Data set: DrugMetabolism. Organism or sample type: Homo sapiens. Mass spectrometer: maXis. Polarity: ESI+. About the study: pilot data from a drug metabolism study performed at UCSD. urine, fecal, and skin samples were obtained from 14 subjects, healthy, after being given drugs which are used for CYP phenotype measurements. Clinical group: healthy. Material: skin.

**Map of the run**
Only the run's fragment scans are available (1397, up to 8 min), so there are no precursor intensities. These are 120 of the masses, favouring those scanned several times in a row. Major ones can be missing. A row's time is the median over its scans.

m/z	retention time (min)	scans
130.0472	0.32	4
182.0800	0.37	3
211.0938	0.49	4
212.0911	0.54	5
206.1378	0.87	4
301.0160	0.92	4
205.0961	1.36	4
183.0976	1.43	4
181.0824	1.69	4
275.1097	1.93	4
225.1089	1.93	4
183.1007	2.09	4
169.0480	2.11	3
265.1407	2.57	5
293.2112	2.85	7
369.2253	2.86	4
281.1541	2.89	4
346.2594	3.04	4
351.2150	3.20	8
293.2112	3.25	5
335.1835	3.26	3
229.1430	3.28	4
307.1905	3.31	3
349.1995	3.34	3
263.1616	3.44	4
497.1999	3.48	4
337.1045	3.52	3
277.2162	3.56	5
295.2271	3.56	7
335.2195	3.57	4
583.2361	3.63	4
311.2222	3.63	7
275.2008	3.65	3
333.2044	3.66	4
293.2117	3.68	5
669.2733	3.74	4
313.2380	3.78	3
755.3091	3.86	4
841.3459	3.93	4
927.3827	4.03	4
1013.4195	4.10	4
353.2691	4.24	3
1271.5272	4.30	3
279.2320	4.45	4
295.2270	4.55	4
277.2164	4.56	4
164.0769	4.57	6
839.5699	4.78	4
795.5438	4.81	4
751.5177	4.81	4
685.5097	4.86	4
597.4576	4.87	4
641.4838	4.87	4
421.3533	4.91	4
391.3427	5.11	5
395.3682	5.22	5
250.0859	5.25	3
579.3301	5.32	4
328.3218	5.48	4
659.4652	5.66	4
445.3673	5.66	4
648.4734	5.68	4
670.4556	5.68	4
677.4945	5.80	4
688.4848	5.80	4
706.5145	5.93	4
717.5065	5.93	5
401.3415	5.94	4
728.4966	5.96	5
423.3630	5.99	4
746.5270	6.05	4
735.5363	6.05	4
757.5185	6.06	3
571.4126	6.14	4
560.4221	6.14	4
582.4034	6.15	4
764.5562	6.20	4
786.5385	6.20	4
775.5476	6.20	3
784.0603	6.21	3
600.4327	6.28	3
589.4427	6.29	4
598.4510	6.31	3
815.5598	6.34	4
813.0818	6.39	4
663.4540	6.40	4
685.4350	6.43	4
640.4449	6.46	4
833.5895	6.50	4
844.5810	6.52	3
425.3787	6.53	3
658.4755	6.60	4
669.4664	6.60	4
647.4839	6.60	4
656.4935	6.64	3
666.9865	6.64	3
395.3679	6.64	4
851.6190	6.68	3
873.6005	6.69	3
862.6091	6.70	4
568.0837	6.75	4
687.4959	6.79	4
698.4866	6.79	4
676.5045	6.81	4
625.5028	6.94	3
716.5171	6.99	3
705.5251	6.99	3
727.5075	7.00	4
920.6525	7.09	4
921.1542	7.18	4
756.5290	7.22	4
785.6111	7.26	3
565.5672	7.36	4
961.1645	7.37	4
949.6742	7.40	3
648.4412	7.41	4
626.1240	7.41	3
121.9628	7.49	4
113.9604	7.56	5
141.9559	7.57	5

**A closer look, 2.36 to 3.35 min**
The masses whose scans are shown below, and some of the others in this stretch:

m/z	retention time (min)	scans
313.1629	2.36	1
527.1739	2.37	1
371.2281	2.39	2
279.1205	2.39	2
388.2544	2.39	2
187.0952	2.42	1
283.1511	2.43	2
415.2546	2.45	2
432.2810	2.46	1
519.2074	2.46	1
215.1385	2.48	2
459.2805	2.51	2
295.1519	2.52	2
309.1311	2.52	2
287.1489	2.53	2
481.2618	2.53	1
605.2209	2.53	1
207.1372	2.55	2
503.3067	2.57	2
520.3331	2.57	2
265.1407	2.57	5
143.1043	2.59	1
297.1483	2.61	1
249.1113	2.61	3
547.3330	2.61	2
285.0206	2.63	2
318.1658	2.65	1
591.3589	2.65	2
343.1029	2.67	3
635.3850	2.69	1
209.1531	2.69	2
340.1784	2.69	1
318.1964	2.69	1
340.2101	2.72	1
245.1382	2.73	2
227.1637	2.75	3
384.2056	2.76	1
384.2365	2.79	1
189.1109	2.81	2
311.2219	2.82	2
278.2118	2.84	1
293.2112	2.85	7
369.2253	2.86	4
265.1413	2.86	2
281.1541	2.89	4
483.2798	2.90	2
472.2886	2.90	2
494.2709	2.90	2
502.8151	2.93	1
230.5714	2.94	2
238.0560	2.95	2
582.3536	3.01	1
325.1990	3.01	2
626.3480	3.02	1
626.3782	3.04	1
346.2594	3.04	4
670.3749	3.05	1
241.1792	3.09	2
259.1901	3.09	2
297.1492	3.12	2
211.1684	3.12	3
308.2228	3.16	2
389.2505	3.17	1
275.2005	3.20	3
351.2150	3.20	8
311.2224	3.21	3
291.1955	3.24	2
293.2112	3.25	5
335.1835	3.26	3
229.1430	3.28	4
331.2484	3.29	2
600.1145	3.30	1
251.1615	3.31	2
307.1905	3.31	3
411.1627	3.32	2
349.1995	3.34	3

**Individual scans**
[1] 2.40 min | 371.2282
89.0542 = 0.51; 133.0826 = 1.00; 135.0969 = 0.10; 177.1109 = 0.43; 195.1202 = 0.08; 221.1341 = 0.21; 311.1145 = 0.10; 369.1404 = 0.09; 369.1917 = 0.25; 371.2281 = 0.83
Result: The ion is C16H35O9+. A better scan would help confirm this. Much of the strong signal is not assigned to this ion.

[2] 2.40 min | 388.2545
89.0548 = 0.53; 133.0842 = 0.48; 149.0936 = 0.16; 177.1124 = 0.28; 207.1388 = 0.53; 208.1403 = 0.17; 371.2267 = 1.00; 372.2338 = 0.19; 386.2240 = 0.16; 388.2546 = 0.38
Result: Best ion formula, uncertain: C16H38NO9+. Another ion of the same compound would help confirm this.
Peak formulas, by exact mass: m/z 388.2546 C16H38NO9+ precursor; m/z 371.2267 C16H35O9+ (loss of NH3); m/z 207.1388 C13H19O2+; m/z 177.1124 C8H17O4+; m/z 133.0842 C6H13O3+

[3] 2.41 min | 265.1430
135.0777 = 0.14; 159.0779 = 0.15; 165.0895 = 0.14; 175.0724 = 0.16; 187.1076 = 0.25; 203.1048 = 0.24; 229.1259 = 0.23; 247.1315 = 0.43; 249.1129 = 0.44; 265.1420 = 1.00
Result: The ion is C15H21O4+.

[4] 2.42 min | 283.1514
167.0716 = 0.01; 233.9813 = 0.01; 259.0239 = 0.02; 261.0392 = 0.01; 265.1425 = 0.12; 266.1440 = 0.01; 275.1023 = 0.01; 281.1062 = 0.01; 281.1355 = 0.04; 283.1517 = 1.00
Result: Best ion formula, uncertain: C15H23O5+. A better scan would help confirm this.

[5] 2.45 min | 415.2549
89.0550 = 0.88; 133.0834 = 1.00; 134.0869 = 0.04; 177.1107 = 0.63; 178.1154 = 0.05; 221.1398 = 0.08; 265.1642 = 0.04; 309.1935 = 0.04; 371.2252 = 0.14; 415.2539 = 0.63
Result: The ion is C18H39O10+. A better scan would help confirm this. Much of the strong signal is not assigned to this ion.

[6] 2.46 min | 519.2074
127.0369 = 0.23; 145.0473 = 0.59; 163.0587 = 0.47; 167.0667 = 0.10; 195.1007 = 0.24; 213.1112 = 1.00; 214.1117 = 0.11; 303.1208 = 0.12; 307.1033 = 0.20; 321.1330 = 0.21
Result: C23H35O13+; most likely C23H34O13 as [M+H]+. No structure assigned.
Structure candidates for C23H34O13 [M+H]+, most likely first: COc1cc(CCCO)cc(OC)c1OC1OC(COC(=O)CC(C)(O)CC(=O)O)C(O)C(O)C1O (in silico), p=0.16; not listed, p=0.84
Peak formulas, by exact mass: m/z 321.1330 C17H21O6+ (loss of C6H14O7); m/z 307.1033 C12H19O9+; m/z 213.1112 C11H17O4+; m/z 195.1007 C11H15O3+; m/z 163.0587 C6H11O5+; m/z 145.0473 C6H9O4+; m/z 127.0369 C6H7O3+

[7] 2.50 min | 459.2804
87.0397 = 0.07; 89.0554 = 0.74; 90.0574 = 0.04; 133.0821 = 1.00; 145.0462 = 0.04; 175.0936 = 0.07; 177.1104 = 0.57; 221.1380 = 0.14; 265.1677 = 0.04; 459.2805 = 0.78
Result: The ion is C20H43O11+. A better scan would help confirm this. Much of the strong signal is not assigned to this ion.

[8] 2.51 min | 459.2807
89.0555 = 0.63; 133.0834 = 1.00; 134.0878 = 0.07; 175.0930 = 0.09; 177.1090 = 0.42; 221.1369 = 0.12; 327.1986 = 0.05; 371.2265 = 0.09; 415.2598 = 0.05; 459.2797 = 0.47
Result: The ion is C20H43O11+. A better scan would help confirm this. Much of the strong signal is not assigned to this ion.

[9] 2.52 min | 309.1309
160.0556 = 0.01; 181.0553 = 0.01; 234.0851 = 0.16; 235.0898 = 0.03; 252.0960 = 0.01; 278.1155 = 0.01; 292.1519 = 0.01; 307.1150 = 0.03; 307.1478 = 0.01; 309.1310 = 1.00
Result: Best ion formula, uncertain: C14H22NaO6+.
Structure candidates for C14H22O6 [M+Na]+, most likely first: COc1cc(CCCO)cc(OC)c1OC(CO)CO, p=0.19; not listed, p=0.81

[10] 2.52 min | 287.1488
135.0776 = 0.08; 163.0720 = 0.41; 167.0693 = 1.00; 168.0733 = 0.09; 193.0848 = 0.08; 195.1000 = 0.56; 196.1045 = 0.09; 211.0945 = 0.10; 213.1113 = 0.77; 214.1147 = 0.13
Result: [M+H]+ of C14H22O6; best candidate, uncertain: COc1cc(CCCO)cc(OC)c1OC(CO)CO. Likely class: Benzene and substituted derivatives.
Structure candidates for C14H22O6 [M+H]+, most likely first: COc1cc(CCCO)cc(OC)c1OC(CO)CO, p=0.64; not listed, p=0.36
Peak formulas, by exact mass: m/z 213.1113 C11H17O4+ (loss of C3H6O2); m/z 211.0945 C11H15O4+ (loss of C3H8O2); m/z 195.1000 C11H15O3+ (loss of C3H8O3); m/z 193.0848 C11H13O3+; m/z 167.0693 C9H11O3+ (loss of C5H12O3)

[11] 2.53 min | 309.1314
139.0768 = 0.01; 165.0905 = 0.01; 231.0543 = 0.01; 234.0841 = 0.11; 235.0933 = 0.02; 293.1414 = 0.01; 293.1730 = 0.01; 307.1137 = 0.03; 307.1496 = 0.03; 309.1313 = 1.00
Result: Appears at about the same time as scan 10, and together they fit one molecule, C14H22O6, as [M+H]+ there and [M+Na]+ here. The ion is then C14H22NaO6+.
Structure candidates for C14H22O6 [M+Na]+, most likely first: COc1cc(CCCO)cc(OC)c1OC(CO)CO, p=0.39; not listed, p=0.61
Peak formulas, by exact mass: m/z 309.1313 C14H22NaO6+ precursor; m/z 165.0905 C10H13O2+ (loss of C4H9NaO4)

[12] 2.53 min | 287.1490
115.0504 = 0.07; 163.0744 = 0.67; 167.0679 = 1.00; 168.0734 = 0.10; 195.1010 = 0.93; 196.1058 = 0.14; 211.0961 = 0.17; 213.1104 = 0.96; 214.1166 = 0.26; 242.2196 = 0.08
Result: [M+H]+ of C14H22O6; best candidate, uncertain: COc1cc(CCCO)cc(OC)c1OC(CO)CO.
Structure candidates for C14H22O6 [M+H]+, most likely first: COc1cc(CCCO)cc(OC)c1OC(CO)CO, p=0.62; not listed, p=0.38
Peak formulas, by exact mass: m/z 213.1104 C11H17O4+ (loss of C3H6O2); m/z 211.0961 C11H15O4+ (loss of C3H8O2); m/z 195.1010 C11H15O3+ (loss of C3H8O3); m/z 167.0679 C9H11O3+ (loss of C5H12O3)

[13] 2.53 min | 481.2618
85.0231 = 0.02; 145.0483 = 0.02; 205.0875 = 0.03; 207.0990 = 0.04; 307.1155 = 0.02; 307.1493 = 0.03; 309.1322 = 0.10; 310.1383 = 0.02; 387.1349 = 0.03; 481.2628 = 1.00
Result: Best ion formula, uncertain: C20H42NaO11+. Another ion of the same compound would help confirm this.

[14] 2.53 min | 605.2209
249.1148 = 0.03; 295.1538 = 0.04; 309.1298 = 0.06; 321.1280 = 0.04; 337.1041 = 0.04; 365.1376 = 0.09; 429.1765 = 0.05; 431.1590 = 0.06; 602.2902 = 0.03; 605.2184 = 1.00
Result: Tentatively Lyoniresinol 9'-glucoside, COc1cc(C2c3c(cc(OC)c(O)c3OC)CC(CO)C2COC2OC(CO)C(O)C(O)C2O)cc(OC)c1O or a related isomer (C28H38O13, [M+Na]+). A better scan would help confirm this.
Peak formulas, by exact mass: m/z 429.1765 C20H29O10+ (loss of C8H9NaO3); m/z 337.1041 C18H18NaO5+; m/z 295.1538 C16H23O5+

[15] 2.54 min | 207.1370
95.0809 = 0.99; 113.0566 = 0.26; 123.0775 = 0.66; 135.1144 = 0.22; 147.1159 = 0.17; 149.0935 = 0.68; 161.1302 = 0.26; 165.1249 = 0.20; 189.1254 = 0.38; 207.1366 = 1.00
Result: Best ion formula, uncertain: C13H19O2+. A better scan would help confirm this. Much of the strong signal is not assigned to this ion.

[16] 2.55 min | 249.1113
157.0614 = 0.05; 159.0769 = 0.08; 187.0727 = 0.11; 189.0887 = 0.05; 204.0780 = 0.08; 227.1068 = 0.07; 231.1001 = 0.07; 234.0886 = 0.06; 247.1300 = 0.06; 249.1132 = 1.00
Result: Best ion formula, uncertain: C14H17O4+.

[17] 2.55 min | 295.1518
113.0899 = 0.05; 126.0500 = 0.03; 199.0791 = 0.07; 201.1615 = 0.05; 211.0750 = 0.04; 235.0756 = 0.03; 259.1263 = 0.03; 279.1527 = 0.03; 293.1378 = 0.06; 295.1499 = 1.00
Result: Best ion formula, uncertain: C11H23N2O7+. The call may need more than this one scan.

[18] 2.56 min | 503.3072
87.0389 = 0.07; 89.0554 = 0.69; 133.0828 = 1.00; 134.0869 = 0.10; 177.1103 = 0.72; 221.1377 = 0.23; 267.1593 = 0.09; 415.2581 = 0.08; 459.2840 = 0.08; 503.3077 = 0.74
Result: The ion is C22H47O12+. A better scan would help confirm this. Much of the strong signal is not assigned to this ion.

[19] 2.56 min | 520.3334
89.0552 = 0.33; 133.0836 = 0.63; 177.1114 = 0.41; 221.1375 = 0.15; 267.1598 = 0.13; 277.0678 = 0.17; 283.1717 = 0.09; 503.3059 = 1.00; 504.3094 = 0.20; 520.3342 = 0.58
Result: Likely undecaethylene glycol, OCCOCCOCCOCCOCCOCCOCCOCCOCCOCCOCCO (C22H46O12, [M+NH4]+). Likely class: Organooxygen compounds.
Structure candidates for C22H46O12 [M+NH4]+, most likely first: undecaethylene glycol, OCCOCCOCCOCCOCCOCCOCCOCCOCCOCCOCCO, p=0.83; not listed, p=0.17
Peak formulas, by exact mass: m/z 520.3342 C22H50NO12+ precursor; m/z 503.3059 C22H47O12+ (loss of NH3); m/z 283.1717 C12H27O7+ (*OCCOCCOCCOCCOCCOCCO); m/z 267.1598 C15H23O4+; m/z 221.1375 C10H21O5+ (*CCOCCOCCOCCOCCO); m/z 177.1114 C8H17O4+ (*CCOCCOCCOCCO); m/z 133.0836 C6H13O3+ (*CCOCCOCCO)

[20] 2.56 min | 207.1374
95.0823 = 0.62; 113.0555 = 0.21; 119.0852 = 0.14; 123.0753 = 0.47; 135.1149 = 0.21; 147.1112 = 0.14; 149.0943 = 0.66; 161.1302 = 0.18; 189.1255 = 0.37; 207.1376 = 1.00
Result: Best ion formula, uncertain: C13H19O2+.

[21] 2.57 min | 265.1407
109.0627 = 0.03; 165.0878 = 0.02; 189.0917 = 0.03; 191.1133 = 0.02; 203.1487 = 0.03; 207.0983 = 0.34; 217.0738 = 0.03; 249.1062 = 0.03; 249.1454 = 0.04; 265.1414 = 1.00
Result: Best ion formula, uncertain: C15H21O4+. A better scan would help confirm this.

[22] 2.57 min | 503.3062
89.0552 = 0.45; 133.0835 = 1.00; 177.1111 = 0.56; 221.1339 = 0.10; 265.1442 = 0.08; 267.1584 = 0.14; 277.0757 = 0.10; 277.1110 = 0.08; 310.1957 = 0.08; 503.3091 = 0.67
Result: Comes out with scan 19, and the two masses fit one molecule, C22H46O12, as [M+NH4]+ there and [M+H]+ here. The ion is then C22H47O12+.

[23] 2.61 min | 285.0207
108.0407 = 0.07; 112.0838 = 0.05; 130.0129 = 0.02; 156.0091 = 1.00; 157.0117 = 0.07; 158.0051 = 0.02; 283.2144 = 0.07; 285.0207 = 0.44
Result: [M+H]+ of C10H9ClN4O2S; best candidate, uncertain: Sulfaclozine, Nc1ccc(S(=O)(=O)Nc2cncc(Cl)n2)cc1. Likely class: Benzene and substituted derivatives. A better scan would help confirm this.
Structure candidates for C10H9ClN4O2S [M+H]+, most likely first: Sulfaclozine, Nc1ccc(S(=O)(=O)Nc2cncc(Cl)n2)cc1, p=0.52; Sulfachloropyridazine, Nc1ccc(S(=O)(=O)Nc2ccc(Cl)nn2)cc1, p=0.32; sulfachlorpyrazine, Nc1ccc(S(=O)(=O)Nc2cnc(Cl)cn2)cc1, p=0.04; not listed, p=0.12

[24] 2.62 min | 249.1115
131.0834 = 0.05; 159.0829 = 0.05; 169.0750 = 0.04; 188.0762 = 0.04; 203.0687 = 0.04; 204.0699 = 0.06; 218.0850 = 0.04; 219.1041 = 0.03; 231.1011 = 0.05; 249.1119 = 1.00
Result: Best ion formula, uncertain: C14H17O4+.

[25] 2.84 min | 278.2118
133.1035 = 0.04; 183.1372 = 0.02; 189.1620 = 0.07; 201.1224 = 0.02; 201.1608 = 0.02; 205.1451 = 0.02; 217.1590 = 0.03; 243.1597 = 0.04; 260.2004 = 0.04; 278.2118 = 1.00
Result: Best ion formula, uncertain: C17H28NO2+.

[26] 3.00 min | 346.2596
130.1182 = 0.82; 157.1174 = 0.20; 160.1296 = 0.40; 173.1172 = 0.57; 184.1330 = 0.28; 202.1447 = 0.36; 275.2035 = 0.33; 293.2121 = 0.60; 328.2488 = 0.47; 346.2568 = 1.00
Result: The ion is C18H36NO5+. A better scan would help confirm this.

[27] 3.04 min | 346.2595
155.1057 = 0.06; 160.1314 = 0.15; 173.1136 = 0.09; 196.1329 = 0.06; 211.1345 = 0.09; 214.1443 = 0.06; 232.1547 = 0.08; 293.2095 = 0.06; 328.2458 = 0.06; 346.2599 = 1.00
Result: C18H36NO5+; most likely C18H35NO5 as [M+H]+. No structure assigned.
Peak formulas, by exact mass: m/z 346.2599 C18H36NO5+ precursor; m/z 328.2458 C18H34NO4+ (loss of H2O); m/z 293.2095 C18H29O3+ (loss of 2 H2O + NH3); m/z 232.1547 C11H22NO4+ (loss of C7H14O); m/z 214.1443 C11H20NO3+ (loss of C7H16O2); m/z 160.1314 C8H18NO2+ (loss of C10H18O3); m/z 155.1057 C9H15O2+ (loss of C9H21NO3)

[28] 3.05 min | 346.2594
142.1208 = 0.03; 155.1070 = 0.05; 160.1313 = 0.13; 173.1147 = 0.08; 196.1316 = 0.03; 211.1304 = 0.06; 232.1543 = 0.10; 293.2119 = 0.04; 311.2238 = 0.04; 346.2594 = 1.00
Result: C18H36NO5+; most likely C18H35NO5 as [M+H]+. No structure assigned.
Peak formulas, by exact mass: m/z 346.2594 C18H36NO5+ precursor; m/z 293.2119 C18H29O3+ (loss of 2 H2O + NH3); m/z 232.1543 C11H22NO4+ (loss of C7H14O); m/z 173.1147 C9H17O3+ (loss of C9H19NO2); m/z 160.1313 C8H18NO2+ (loss of C10H18O3); m/z 155.1070 C9H15O2+ (loss of C9H21NO3); m/z 142.1208 C8H16NO+

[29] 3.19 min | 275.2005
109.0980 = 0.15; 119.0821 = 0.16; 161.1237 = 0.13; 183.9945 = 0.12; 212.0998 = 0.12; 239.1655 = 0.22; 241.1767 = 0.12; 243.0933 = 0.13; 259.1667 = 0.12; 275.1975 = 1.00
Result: Best ion formula, uncertain: C18H27O2+. A better scan would help confirm this.

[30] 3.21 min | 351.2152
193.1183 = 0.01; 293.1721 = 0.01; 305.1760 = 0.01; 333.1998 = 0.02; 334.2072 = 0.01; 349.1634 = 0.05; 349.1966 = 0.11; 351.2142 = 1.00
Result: C18H32NaO5+; most likely C18H32O5 as [M+Na]+. No structure assigned.

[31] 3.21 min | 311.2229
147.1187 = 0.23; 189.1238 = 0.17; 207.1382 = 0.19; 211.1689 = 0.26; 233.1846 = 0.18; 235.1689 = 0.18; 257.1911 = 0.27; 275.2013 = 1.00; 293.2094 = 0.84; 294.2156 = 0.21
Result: Best ion formula, uncertain: C18H31O4+.
Peak formulas, by exact mass: m/z 293.2094 C18H29O3+ (loss of H2O); m/z 275.2013 C18H27O2+ (loss of 2 H2O); m/z 257.1911 C18H25O+ (loss of 3 H2O); m/z 235.1689 C15H23O2+ (loss of C3H8O2); m/z 211.1689 C13H23O2+ (loss of C5H8O2); m/z 207.1382 C13H19O2+ (loss of C5H12O2)

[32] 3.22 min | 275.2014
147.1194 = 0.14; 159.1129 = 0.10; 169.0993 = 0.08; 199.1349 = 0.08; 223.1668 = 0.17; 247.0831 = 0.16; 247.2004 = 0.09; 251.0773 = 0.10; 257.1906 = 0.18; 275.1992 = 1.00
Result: Best ion formula, uncertain: C18H27O2+.

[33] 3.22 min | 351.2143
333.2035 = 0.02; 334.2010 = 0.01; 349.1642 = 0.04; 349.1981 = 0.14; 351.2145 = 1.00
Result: C18H32NaO5+; most likely C18H32O5 as [M+Na]+. No structure assigned.

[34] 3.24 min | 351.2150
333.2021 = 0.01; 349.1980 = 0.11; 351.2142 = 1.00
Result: Best ion formula, uncertain: C18H32NaO5+.

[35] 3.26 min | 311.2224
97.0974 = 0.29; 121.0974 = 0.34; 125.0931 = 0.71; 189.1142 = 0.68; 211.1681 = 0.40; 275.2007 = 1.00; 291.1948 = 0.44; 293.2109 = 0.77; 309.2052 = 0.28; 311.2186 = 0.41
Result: Best ion formula, uncertain: C18H31O4+. Much of the strong signal is not assigned to this ion.

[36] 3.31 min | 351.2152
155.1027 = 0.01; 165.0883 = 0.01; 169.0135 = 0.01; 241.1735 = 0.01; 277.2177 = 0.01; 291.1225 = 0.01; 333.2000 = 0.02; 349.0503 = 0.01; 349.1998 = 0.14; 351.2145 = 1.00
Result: Best ion formula, uncertain: C18H32NaO5+. A better scan would help confirm this.

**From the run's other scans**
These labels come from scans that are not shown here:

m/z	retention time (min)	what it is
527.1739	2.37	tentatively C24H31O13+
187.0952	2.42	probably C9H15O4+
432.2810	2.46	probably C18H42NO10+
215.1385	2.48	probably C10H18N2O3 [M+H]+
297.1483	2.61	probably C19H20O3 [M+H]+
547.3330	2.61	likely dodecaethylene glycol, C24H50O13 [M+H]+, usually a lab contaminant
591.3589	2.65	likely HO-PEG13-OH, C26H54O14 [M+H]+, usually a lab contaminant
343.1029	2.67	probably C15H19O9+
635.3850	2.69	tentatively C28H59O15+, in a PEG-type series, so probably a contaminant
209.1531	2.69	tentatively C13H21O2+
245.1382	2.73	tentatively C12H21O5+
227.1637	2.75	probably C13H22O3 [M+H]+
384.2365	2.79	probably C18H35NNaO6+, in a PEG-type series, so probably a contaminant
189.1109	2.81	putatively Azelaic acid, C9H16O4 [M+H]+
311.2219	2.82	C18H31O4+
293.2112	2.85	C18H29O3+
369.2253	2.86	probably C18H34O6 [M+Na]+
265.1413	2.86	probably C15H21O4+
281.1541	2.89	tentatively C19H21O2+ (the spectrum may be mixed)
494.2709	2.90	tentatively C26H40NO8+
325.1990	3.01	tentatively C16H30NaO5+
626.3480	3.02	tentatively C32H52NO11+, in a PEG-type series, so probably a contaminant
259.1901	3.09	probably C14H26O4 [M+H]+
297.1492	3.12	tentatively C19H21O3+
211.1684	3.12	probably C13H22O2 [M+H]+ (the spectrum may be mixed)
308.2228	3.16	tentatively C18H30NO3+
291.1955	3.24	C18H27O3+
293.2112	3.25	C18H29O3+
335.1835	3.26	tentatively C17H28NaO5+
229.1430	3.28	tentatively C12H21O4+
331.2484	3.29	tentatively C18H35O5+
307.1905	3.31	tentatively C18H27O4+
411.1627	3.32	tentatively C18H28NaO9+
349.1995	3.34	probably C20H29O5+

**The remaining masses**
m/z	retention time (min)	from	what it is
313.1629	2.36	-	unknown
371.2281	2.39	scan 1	probably C16H35O9+ (the spectrum may be mixed), in a PEG-type series, so probably a contaminant
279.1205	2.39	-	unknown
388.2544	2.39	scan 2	tentatively C16H38NO9+
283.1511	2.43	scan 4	tentatively C15H23O5+
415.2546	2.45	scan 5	probably C18H39O10+ (the spectrum may be mixed), in a PEG-type series, so probably a contaminant
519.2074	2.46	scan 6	probably C23H34O13 [M+H]+
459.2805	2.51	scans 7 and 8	probably C20H43O11+ (the spectrum may be mixed), in a PEG-type series, so probably a contaminant
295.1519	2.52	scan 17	tentatively C11H23N2O7+
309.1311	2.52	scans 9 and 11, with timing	probably [M+Na]+ of the molecule that gives 287.1489 (tentatively COc1cc(CCCO)cc(OC)c1OC(CO)CO)
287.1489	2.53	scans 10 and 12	tentatively COc1cc(CCCO)cc(OC)c1OC(CO)CO, C14H22O6 [M+H]+
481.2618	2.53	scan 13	tentatively C20H42NaO11+
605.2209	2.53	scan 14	tentatively Lyoniresinol 9'-glucoside or an isomer, C28H38O13 [M+Na]+
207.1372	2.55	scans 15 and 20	tentatively C13H19O2+ (the spectrum may be mixed)
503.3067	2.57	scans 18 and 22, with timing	probably [M+H]+ of the molecule that gives 520.3331 (likely undecaethylene glycol), usually a lab contaminant
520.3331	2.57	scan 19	likely undecaethylene glycol, C22H46O12 [M+NH4]+, usually a lab contaminant
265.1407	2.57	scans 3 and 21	probably C15H21O4+
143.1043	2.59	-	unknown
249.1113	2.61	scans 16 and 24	tentatively C14H17O4+
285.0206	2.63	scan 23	tentatively Sulfaclozine, C10H9ClN4O2S [M+H]+, often an added standard
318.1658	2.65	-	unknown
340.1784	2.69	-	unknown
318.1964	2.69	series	likely an ethoxylated polymer, one of a series 44.026 Da apart in neutral mass
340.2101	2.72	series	likely an ethoxylated polymer, one of a series 44.026 Da apart in neutral mass
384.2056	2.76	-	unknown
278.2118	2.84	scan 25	tentatively C17H28NO2+
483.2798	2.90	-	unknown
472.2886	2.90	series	likely an ethoxylated polymer, one of a series 44.026 Da apart in neutral mass
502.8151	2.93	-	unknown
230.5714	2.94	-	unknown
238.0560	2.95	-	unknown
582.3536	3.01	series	likely an ethoxylated polymer, one of a series 44.026 Da apart in neutral mass
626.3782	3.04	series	likely an ethoxylated polymer, one of a series 44.026 Da apart in neutral mass
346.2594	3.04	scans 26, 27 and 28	probably C18H35NO5 [M+H]+
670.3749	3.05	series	likely an ethoxylated polymer, one of a series 44.026 Da apart in neutral mass
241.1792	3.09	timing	probably [M+H-H2O]+ of the molecule that gives 259.1901 (C14H26O4)
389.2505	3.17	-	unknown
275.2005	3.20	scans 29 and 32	tentatively C18H27O2+
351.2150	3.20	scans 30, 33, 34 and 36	probably C18H32O5 [M+Na]+
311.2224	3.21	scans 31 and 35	tentatively C18H31O4+
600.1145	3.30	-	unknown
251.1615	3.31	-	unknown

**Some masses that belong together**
- At 2.53 min, 2 masses probably come from one molecule, tentatively COc1cc(CCCO)cc(OC)c1OC(CO)CO (C14H22O6): 287.1489 [M+H]+ and 309.1311 [M+Na]+.
- At 2.57 min, 2 masses probably come from one molecule, likely undecaethylene glycol (C22H46O12), usually a lab contaminant: 520.3331 [M+NH4]+ and 503.3067 [M+H]+.
- At 3.09 min, 2 masses probably come from one molecule, C14H26O4: 259.1901 [M+H]+ and 241.1792 [M+H-H2O]+.